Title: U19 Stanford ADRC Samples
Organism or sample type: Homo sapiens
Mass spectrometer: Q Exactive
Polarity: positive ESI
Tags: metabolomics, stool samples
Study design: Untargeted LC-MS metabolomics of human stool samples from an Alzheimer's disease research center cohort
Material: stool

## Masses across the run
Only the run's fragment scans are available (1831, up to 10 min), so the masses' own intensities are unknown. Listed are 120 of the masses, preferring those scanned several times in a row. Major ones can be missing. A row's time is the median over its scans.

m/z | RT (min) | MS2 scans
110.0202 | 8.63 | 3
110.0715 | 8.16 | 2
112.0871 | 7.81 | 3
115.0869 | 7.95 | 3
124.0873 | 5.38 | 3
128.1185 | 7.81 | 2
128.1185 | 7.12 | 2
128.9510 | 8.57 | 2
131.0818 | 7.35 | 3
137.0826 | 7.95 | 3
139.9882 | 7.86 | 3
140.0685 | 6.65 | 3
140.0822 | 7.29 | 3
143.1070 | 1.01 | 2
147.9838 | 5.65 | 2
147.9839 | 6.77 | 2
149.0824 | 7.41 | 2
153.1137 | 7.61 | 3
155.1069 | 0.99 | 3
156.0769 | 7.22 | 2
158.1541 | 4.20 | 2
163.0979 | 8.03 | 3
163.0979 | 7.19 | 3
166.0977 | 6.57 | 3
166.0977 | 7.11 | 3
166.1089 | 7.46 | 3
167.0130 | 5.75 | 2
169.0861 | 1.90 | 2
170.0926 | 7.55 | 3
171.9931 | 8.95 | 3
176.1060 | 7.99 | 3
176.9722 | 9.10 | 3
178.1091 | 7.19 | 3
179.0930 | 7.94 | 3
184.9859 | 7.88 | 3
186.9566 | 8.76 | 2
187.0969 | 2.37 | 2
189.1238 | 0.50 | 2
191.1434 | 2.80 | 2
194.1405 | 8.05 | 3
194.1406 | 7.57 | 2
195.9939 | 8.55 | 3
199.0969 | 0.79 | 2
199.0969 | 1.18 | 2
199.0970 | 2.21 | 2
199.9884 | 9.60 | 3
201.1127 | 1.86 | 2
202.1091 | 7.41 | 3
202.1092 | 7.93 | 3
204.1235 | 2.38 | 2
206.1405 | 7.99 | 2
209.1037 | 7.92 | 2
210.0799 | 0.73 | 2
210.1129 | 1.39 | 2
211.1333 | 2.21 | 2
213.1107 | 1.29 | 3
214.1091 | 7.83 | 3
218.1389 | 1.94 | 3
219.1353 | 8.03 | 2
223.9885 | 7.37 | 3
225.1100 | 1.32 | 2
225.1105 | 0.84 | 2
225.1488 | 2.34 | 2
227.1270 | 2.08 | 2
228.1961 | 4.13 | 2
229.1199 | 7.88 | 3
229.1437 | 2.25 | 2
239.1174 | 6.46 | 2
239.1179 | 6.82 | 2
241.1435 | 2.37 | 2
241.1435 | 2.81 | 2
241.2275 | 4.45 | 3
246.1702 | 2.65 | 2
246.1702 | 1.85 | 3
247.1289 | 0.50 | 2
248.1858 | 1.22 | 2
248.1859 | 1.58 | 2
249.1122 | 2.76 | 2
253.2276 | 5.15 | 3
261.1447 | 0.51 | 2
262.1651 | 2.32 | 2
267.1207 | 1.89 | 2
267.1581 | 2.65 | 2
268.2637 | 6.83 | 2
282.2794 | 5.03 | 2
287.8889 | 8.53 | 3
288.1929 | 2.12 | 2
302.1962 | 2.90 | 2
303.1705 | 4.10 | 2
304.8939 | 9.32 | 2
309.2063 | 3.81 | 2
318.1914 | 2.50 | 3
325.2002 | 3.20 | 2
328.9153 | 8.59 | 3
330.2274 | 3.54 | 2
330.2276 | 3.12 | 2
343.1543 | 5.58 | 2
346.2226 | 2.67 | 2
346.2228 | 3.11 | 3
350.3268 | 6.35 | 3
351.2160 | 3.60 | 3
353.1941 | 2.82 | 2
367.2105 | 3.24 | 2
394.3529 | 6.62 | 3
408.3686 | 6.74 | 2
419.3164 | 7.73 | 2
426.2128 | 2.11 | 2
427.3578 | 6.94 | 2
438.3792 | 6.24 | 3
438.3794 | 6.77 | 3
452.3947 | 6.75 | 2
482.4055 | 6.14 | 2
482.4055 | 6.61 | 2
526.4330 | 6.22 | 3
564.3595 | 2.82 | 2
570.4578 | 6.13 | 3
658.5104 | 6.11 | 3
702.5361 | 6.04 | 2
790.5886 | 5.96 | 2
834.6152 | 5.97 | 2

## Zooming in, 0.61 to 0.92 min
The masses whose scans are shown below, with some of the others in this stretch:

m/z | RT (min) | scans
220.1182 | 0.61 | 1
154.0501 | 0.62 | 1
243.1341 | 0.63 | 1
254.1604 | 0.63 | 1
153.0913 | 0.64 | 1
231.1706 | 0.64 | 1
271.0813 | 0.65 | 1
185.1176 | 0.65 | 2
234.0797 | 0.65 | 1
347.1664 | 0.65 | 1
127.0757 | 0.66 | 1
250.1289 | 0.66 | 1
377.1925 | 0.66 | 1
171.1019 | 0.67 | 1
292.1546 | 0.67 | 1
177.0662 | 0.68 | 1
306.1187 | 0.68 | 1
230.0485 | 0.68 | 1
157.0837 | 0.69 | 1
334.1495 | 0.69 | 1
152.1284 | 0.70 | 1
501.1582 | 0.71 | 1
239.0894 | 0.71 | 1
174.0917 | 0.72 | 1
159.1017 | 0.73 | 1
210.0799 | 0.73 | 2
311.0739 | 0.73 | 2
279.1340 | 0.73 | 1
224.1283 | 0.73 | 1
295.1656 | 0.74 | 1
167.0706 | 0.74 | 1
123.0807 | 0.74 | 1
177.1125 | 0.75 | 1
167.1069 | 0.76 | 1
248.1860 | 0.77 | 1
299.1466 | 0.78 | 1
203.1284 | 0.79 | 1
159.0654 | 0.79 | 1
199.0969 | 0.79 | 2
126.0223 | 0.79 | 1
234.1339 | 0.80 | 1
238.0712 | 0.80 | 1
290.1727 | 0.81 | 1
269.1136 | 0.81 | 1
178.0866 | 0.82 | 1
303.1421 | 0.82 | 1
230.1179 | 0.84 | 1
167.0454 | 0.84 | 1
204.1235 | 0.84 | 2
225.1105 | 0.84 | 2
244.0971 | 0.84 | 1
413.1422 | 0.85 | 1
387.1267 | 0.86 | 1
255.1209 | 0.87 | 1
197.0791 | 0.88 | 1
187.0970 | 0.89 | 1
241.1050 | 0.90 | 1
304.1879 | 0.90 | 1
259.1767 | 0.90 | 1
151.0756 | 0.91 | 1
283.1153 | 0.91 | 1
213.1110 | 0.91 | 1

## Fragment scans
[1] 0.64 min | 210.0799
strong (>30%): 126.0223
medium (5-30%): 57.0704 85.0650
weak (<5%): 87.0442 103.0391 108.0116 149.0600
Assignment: C7H16NO4S+; most likely C7H15NO4S as [M+H]+. No structure assigned. Class: Fatty Acyls.
Peaks: 126.0223 C2H8NO3S+ | 85.0650 C5H9O+ | 57.0704 C4H9+

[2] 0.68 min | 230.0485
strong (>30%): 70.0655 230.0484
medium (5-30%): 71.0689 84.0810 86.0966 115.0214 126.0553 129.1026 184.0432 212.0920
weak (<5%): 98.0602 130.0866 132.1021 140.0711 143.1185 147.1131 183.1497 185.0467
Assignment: C9H12NO4S+; most likely C9H11NO4S as [M+H]+. No structure assigned. Class: Carboxylic acids and derivatives.
Chance of each structure for C9H11NO4S [M+H]+: CC1=C(C)C(=O)N(C(CS)C(=O)O)C1=O (in silico) (0.07) | CC1=C(O)C(=O)C2(C)SCC(C(=O)O)N12 (0.05) | none of these (0.88)
Peaks: 230.0484 C9H12NO4S+ precursor | 184.0432 C8H10NO2S+ | 130.0866 C6H12NO2+ | 126.0553 C6H8NO2+ | 115.0214 C5H7OS+ | 84.0810 C5H10N+ | 70.0655 C4H8N+

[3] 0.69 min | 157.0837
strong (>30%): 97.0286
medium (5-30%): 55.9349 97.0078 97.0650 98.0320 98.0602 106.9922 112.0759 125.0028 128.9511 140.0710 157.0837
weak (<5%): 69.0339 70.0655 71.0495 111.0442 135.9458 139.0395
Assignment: Tentative composition C6H14NaO3+. A better scan would help confirm this. Much of the strong signal is not assigned to this ion.

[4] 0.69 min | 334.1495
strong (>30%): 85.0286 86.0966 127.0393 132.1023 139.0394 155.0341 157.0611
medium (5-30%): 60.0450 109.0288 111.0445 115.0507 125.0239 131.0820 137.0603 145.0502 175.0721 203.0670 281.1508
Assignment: Tentative composition C14H24NO8+.
Peaks: 155.0341 C7H7O4+ | 145.0502 C6H9O4+ | 139.0394 C7H7O3+ | 137.0603 C8H9O2+ | 132.1023 C6H14NO2+ | 127.0393 C6H7O3+ | 125.0239 C6H5O3+ | 111.0445 C6H7O2+ | 109.0288 C6H5O2+ | 86.0966 C5H12N+ | 85.0286 C4H5O2+ | 60.0450 C2H6NO+

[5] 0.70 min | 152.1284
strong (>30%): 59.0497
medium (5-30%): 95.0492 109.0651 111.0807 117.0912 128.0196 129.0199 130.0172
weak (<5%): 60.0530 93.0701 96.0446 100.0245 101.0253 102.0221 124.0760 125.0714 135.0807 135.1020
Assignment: C6H18NO3+; most likely C6H14O3 as [M+NH4]+. No structure assigned. Class: Organooxygen compounds.
Chance of each structure for C6H14O3 [M+NH4]+: poly(propylene glycol) macromolecule, CC(O)COC(C)CO (0.11) | 1,1'-oxydi-2-propanol, CC(O)COCC(C)O (0.07) | none of these (0.82)
Peaks: 117.0912 C6H13O2+ | 59.0497 C3H7O+

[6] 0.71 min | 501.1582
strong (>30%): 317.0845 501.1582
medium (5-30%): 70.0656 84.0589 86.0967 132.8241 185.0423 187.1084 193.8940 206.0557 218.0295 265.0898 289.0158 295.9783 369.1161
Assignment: Mass differences fit C5H8O4 to 369.1161. By mass alone: 86.0967 C5H12N+, 70.0656 C4H8N+. Possible markers: 86.0967 (leucine or isoleucine immonium), 70.0656 (proline immonium).

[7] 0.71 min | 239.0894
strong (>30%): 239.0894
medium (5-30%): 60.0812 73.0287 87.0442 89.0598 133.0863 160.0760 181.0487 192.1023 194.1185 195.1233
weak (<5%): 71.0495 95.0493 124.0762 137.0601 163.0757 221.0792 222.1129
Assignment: Mass differences fit H2O to 221.0792. By mass alone: 133.0863 C6H13O3+, 95.0493 C6H7O+, 89.0598 C4H9O2+, 87.0442 C4H7O2+, 73.0287 C3H5O2+, 71.0495 C4H7O+, 60.0812 C3H10N+. Possible markers: 133.0863 (polyethylene glycol unit), 89.0598 (polyethylene glycol unit).

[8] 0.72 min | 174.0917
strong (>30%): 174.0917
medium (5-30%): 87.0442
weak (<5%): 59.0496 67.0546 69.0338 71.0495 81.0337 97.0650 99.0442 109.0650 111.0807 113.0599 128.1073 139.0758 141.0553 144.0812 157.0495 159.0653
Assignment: Composition C11H12NO+; not identified further. A better scan would help confirm this.

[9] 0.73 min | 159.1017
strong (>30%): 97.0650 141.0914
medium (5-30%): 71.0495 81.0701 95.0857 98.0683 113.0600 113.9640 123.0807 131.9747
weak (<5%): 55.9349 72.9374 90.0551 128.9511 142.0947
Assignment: C8H15O3+; most likely C8H14O3 as [M+H]+. No structure assigned.
Peaks: 141.0914 C8H13O2+ | 123.0807 C8H11O+ | 113.0600 C6H9O2+ | 97.0650 C6H9O+ | 95.0857 C7H11+ | 81.0701 C6H9+ | 71.0495 C4H7O+

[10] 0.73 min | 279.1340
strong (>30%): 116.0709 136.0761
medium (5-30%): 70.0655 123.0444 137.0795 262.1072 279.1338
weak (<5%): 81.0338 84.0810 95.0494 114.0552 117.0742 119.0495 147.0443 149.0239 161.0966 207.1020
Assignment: Neutral formula C14H18N2O4 ([M+H]+); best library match tyrosyl-proline, SMILES NC(Cc1ccc(O)cc1)C(=O)N1CCCC1C(=O)O. Compound class: Organic acids and derivatives / Carboxylic acids and derivatives.
Peaks: 279.1338 C14H19N2O4+ precursor | 262.1072 C14H16NO4+ | 149.0239 C8H5O3+ | 147.0443 C9H7O2+ | 136.0761 C8H10NO+ tyrosine immonium | 119.0495 C8H7O+ | 116.0709 C5H10NO2+ | 114.0552 C5H8NO2+ | 84.0810 C5H10N+ | 70.0655 C4H8N+ pyrrolinium (proline/pyrrolidine immonium)

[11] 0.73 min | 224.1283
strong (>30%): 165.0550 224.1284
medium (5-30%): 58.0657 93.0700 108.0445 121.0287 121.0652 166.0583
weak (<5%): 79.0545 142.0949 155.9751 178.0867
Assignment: Composition C12H18NO3+; not identified further.
Chance of each structure for C12H18NO3 [M]+: 4-Hydroxybenzoylcholine, C[N+](C)(C)CCOC(=O)c1ccc(O)cc1 (0.10) | none of these (0.90)
Peaks: 224.1284 C12H18NO3+ precursor | 165.0550 C9H9O3+ | 121.0652 C8H9O+ | 121.0287 C7H5O2+ | 108.0445 C6H6NO+ | 93.0700 C7H9+ | 79.0545 C6H7+ | 58.0657 C3H8N+

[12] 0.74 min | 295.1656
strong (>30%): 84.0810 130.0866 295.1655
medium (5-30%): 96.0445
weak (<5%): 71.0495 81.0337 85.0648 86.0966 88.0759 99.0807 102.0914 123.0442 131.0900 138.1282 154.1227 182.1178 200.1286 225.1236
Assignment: Composition C15H23N2O4+; not identified further. Class: Carboxylic acids and derivatives.
Peaks: 295.1655 C15H23N2O4+ precursor | 225.1236 C11H17N2O3+ | 200.1286 C10H18NO3+ | 182.1178 C10H16NO2+ | 154.1227 C9H16NO+ | 138.1282 C9H16N+ | 130.0866 C6H12NO2+ | 123.0442 C7H7O2+ | 102.0914 C5H12NO+ | 99.0807 C6H11O+ | 96.0445 C5H6NO+ | 88.0759 C4H10NO+ | 86.0966 C5H12N+ | 85.0648 C5H9O+ | 84.0810 C5H10N+ | 81.0337 C5H5O+ | 71.0495 C4H7O+

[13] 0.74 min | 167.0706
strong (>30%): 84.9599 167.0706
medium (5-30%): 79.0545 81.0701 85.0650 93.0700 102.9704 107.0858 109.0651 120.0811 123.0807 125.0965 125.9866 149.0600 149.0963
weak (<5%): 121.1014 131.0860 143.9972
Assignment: By mass alone: 123.0807 C8H11O+, 109.0651 C7H9O+, 107.0858 C8H11+, 93.0700 C7H9+, 85.0650 C5H9O+, 81.0701 C6H9+, 79.0545 C6H7+.

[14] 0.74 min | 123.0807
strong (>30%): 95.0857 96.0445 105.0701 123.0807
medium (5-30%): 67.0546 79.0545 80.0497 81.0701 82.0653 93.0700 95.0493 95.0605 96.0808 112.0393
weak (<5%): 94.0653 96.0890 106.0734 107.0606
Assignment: Composition C8H11O+; not identified further.
Peaks: 123.0807 C8H11O+ precursor | 105.0701 C8H9+ | 95.0857 C7H11+ | 95.0493 C6H7O+ | 93.0700 C7H9+ | 81.0701 C6H9+ | 79.0545 C6H7+ | 67.0546 C5H7+

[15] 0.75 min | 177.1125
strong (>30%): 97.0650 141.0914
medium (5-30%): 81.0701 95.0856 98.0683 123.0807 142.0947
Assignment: C8H17O4+; most likely C8H16O4 as [M+H]+. No structure assigned.
Chance of each structure for C8H16O4 [M+H]+: CC(O)C1(O)CCC(O)OC1C (in silico) (0.18) | 2,3-Dihydropyrenophorolic acid, CC(O)CCC(O)CCC(=O)O (0.04) | none of these (0.78)
Peaks: 141.0914 C8H13O2+ | 123.0807 C8H11O+ | 97.0650 C6H9O+ | 95.0856 C7H11+ | 81.0701 C6H9+

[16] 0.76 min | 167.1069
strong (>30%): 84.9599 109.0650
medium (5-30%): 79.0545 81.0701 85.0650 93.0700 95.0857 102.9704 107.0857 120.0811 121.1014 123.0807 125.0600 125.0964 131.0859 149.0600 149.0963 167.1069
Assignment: Mass differences fit H2O to 149.0963, C2H2O to 125.0964, CH2O2 to 121.1014, C2H4O2 to 107.0857. By mass alone: 149.0963 C10H13O+, 125.0964 C8H13O+, 125.0600 C7H9O2+, 123.0807 C8H11O+, 121.1014 C9H13+, 120.0811 C8H10N+, 109.0650 C7H9O+, 107.0857 C8H11+, 95.0857 C7H11+, 93.0700 C7H9+, 85.0650 C5H9O+, 81.0701 C6H9+, 79.0545 C6H7+. Possible markers: 120.0811 (phenylalanine immonium).

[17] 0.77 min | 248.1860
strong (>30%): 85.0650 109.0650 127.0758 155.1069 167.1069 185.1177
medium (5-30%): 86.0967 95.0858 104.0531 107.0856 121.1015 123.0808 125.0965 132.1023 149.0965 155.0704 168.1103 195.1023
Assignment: C12H26NO4+; most likely C12H22O4 as [M+NH4]+. No structure assigned.
Peaks: 185.1177 C10H17O3+ | 167.1069 C10H15O2+ | 155.1069 C9H15O2+ | 149.0965 C10H13O+ | 127.0758 C7H11O2+ | 125.0965 C8H13O+ | 123.0808 C8H11O+ | 121.1015 C9H13+ | 109.0650 C7H9O+ | 107.0856 C8H11+ | 95.0858 C7H11+ | 85.0650 C5H9O+

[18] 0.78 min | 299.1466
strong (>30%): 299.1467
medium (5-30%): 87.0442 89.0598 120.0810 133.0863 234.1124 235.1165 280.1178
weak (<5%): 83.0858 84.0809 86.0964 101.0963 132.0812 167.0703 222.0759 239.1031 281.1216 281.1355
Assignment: Mass differences fit H2O to 281.1355. By mass alone: 133.0863 C6H13O3+, 132.0812 C9H10N+, 120.0810 C8H10N+, 101.0963 C6H13O+, 89.0598 C4H9O2+, 87.0442 C4H7O2+, 86.0964 C5H12N+, 84.0809 C5H10N+, 83.0858 C6H11+. Possible markers: 133.0863 (polyethylene glycol unit), 120.0810 (phenylalanine immonium), 89.0598 (polyethylene glycol unit).

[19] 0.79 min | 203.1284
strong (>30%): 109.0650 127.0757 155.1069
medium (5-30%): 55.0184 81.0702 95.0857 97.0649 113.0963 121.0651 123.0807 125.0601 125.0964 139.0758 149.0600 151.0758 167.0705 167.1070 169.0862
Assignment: C10H19O4+; most likely C10H18O4 as [M+H]+. No structure assigned.
Peaks: 169.0862 C9H13O3+ | 167.1070 C10H15O2+ | 155.1069 C9H15O2+ | 151.0758 C9H11O2+ | 139.0758 C8H11O2+ | 127.0757 C7H11O2+ | 125.0964 C8H13O+ | 125.0601 C7H9O2+ | 123.0807 C8H11O+ | 121.0651 C8H9O+ | 113.0963 C7H13O+ | 109.0650 C7H9O+ | 97.0649 C6H9O+ | 95.0857 C7H11+ | 81.0702 C6H9+ | 55.0184 C3H3O+

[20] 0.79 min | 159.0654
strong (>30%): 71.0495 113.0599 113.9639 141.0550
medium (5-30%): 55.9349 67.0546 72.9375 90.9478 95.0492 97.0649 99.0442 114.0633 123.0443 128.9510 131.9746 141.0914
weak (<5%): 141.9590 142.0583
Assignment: C7H11O4+; most likely C7H10O4 as [M+H]+. No structure assigned.
Peaks: 141.0550 C7H9O3+ | 123.0443 C7H7O2+ | 113.0599 C6H9O2+ | 99.0442 C5H7O2+ | 97.0649 C6H9O+ | 95.0492 C6H7O+ | 71.0495 C4H7O+ | 67.0546 C5H7+

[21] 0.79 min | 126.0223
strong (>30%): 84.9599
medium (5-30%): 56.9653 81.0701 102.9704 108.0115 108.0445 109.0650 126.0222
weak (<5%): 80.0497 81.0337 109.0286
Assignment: Composition C2H8NO3S+; not identified further. Much of the strong signal is not assigned to this ion.

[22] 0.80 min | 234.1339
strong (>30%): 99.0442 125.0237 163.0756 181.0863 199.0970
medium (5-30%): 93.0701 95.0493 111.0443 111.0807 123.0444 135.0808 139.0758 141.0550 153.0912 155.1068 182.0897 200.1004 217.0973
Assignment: C10H20NO5+; most likely C10H16O5 as [M+NH4]+. No structure assigned.
Peaks: 199.0970 C10H15O4+ | 181.0863 C10H13O3+ | 163.0756 C10H11O2+ | 155.1068 C9H15O2+ | 153.0912 C9H13O2+ | 141.0550 C7H9O3+ | 139.0758 C8H11O2+ | 135.0808 C9H11O+ | 125.0237 C6H5O3+ | 123.0444 C7H7O2+ | 111.0807 C7H11O+ | 111.0443 C6H7O2+ | 99.0442 C5H7O2+ | 95.0493 C6H7O+ | 93.0701 C7H9+

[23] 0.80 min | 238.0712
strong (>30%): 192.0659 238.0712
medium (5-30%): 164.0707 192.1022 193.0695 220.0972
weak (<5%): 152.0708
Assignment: C11H12NO5+; most likely C11H11NO5 as [M+H]+. No structure assigned.
Peaks: 238.0712 C11H12NO5+ precursor | 192.0659 C10H10NO3+ | 164.0707 C9H10NO2+

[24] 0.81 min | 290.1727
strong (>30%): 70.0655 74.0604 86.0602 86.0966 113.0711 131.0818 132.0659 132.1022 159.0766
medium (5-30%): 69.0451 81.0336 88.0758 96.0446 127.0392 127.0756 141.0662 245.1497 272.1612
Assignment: C12H24N3O5+; most likely C12H23N3O5 as [M+H]+. No structure assigned. Class: Carboxylic acids and derivatives.
Chance of each structure for C12H23N3O5 [M+H]+: Gly-Thr-Leu, CC(C)CC(NC(=O)C(NC(=O)CN)C(C)O)C(=O)O (0.14) | Gly-Thr-Ile, CCC(C)C(NC(=O)C(NC(=O)CN)C(C)O)C(=O)O (0.03) | none of these (0.83)
Peaks: 272.1612 C12H22N3O4+ | 245.1497 C11H21N2O4+ | 159.0766 C6H11N2O3+ | 141.0662 C6H9N2O2+ | 132.1022 C6H14NO2+ | 132.0659 C5H10NO3+ | 131.0818 C5H11N2O2+ | 127.0756 C7H11O2+ | 127.0392 C6H7O3+ | 113.0711 C5H9N2O+ | 96.0446 C5H6NO+ | 88.0758 C4H10NO+ | 86.0966 C5H12N+ | 86.0602 C4H8NO+ | 81.0336 C5H5O+ | 74.0604 C3H8NO+ | 70.0655 C4H8N+ | 69.0451 C3H5N2+

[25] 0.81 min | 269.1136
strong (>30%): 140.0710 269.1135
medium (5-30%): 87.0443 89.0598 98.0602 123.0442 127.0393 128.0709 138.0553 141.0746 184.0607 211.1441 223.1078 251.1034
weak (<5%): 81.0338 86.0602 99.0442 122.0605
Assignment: C12H17N2O5+; most likely C12H16N2O5 as [M+H]+. No structure assigned. Class: Carboxylic acids and derivatives. A better scan would help confirm this.
Peaks: 269.1135 C12H17N2O5+ precursor | 251.1034 C12H15N2O4+ | 223.1078 C11H15N2O3+ | 184.0607 C8H10NO4+ | 140.0710 C7H10NO2+ | 138.0553 C7H8NO2+ | 128.0709 C6H10NO2+ | 127.0393 C6H7O3+ | 123.0442 C7H7O2+ | 122.0605 C7H8NO+ | 99.0442 C5H7O2+ | 98.0602 C5H8NO+ | 89.0598 C4H9O2+ | 87.0443 C4H7O2+ | 86.0602 C4H8NO+ | 81.0338 C5H5O+

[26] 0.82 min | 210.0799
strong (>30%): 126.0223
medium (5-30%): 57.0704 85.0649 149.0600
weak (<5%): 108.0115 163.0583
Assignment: C7H16NO4S+; most likely C7H15NO4S as [M+H]+. No structure assigned. Class: Fatty Acyls.
Peaks: 126.0223 C2H8NO3S+ | 85.0649 C5H9O+ | 57.0704 C4H9+

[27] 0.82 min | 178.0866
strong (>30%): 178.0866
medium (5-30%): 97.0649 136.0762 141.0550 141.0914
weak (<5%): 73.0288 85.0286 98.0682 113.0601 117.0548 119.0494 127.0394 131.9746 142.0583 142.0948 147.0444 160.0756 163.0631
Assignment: Composition C10H12NO2+; not identified further.
Peaks: 178.0866 C10H12NO2+ precursor | 163.0631 C9H9NO2+• | 160.0756 C10H10NO+ | 147.0444 C9H7O2+ | 136.0762 C8H10NO+ | 119.0494 C8H7O+ | 113.0601 C6H9O2+ | 97.0649 C6H9O+ | 85.0286 C4H5O2+ | 73.0288 C3H5O2+

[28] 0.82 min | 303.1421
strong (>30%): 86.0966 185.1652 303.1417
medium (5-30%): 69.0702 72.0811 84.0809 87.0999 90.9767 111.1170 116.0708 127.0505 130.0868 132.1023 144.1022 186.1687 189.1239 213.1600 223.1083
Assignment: By mass alone: 144.1022 C7H14NO2+, 132.1023 C6H14NO2+, 130.0868 C6H12NO2+, 127.0505 C5H7N2O2+, 116.0708 C5H10NO2+, 111.1170 C8H15+, 86.0966 C5H12N+, 84.0809 C5H10N+, 72.0811 C4H10N+, 69.0702 C5H9+. Possible markers: 86.0966 (leucine or isoleucine immonium), 84.0809 (lysine or pipecolate immonium).

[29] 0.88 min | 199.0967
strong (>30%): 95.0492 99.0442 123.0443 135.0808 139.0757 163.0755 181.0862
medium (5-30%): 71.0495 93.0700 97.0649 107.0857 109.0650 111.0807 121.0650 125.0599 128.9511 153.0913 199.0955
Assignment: Appears at about the same time as scan 22, and the two masses fit one molecule, C10H16O5, as [M+NH4]+ there and [M+H-H2O]+ here. So this ion is probably C10H15O4+.
Peaks: 199.0955 C10H15O4+ precursor | 181.0862 C10H13O3+ | 163.0755 C10H11O2+ | 153.0913 C9H13O2+ | 139.0757 C8H11O2+ | 135.0808 C9H11O+ | 125.0599 C7H9O2+ | 123.0443 C7H7O2+ | 121.0650 C8H9O+ | 111.0807 C7H11O+ | 109.0650 C7H9O+ | 107.0857 C8H11+ | 99.0442 C5H7O2+ | 97.0649 C6H9O+ | 95.0492 C6H7O+ | 93.0700 C7H9+ | 71.0495 C4H7O+

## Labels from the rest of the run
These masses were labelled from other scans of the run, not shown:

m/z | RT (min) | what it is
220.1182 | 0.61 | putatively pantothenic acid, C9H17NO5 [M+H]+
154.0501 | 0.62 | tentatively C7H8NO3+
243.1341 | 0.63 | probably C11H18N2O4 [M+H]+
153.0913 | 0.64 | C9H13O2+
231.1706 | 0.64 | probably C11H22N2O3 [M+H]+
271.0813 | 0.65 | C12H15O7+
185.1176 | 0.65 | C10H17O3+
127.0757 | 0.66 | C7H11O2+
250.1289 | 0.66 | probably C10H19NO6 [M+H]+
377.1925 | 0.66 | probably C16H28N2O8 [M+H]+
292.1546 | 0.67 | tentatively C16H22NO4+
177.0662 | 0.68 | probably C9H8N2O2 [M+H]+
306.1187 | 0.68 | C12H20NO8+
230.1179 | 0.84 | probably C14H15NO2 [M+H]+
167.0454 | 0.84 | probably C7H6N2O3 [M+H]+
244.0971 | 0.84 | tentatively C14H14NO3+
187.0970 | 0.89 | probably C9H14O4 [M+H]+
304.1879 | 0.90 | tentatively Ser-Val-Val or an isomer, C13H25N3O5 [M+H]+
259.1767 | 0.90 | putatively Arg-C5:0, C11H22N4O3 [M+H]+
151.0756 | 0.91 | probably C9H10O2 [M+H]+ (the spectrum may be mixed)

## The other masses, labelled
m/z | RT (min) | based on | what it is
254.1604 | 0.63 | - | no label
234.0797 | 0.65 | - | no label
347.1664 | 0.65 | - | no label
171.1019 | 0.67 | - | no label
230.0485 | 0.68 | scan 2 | probably C9H11NO4S [M+H]+
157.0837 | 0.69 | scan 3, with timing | probably [M+Na]+ of the molecule that gives 152.1284 (C6H14O3)
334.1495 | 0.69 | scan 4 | tentatively C14H24NO8+
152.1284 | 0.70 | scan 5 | probably C6H14O3 [M+NH4]+
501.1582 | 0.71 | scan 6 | no label
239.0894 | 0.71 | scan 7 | no label
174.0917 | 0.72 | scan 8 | probably C11H12NO+
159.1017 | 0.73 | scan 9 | probably C8H14O3 [M+H]+
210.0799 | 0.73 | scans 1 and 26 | probably C7H15NO4S [M+H]+
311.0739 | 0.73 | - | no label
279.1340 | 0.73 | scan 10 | putatively tyrosyl-proline, C14H18N2O4 [M+H]+
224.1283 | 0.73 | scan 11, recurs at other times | C12H18NO3+ (perhaps background, or a peak's tail)
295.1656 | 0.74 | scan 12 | C15H23N2O4+
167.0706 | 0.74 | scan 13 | no label
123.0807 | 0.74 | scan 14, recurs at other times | C8H11O+ (perhaps background, or a peak's tail)
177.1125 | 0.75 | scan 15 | probably C8H16O4 [M+H]+
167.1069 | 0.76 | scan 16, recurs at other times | no label (perhaps background, or a peak's tail)
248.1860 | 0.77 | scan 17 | probably C12H22O4 [M+NH4]+
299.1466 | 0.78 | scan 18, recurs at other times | no label (perhaps background, or a peak's tail)
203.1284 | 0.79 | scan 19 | probably C10H18O4 [M+H]+
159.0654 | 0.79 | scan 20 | probably C7H10O4 [M+H]+
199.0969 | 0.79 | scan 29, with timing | probably [M+H-H2O]+ of the molecule that gives 234.1339 (C10H16O5)
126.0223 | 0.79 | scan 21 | probably C2H8NO3S+ (the spectrum may be mixed)
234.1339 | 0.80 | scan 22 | probably C10H16O5 [M+NH4]+
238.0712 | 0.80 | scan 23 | probably C11H11NO5 [M+H]+
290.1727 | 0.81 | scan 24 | probably C12H23N3O5 [M+H]+
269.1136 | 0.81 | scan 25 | probably C12H16N2O5 [M+H]+
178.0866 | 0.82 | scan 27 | C10H12NO2+
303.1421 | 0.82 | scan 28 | no label
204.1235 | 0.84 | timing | probably [M+NH4]+ of the molecule that gives 187.0970 (C9H14O4)
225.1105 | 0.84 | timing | probably [M+Na]+ of the molecule that gives 203.1284 (C10H18O4)
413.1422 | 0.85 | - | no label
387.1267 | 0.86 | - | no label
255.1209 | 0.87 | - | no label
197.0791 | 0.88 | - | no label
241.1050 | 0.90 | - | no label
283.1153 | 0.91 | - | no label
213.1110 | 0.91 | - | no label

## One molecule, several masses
- At 0.70 min, 2 masses probably come from one molecule, C6H14O3: 152.1284 [M+NH4]+ and 157.0837 [M+Na]+.
- At 0.79 min, 2 masses probably come from one molecule, C10H18O4: 203.1284 [M+H]+ and 225.1105 [M+Na]+.
- At 0.80 min, 2 masses probably come from one molecule, C10H16O5: 234.1339 [M+NH4]+ and 199.0969 [M+H-H2O]+.
- At 0.89 min, 2 masses probably come from one molecule, C9H14O4: 187.0970 [M+H]+ and 204.1235 [M+NH4]+.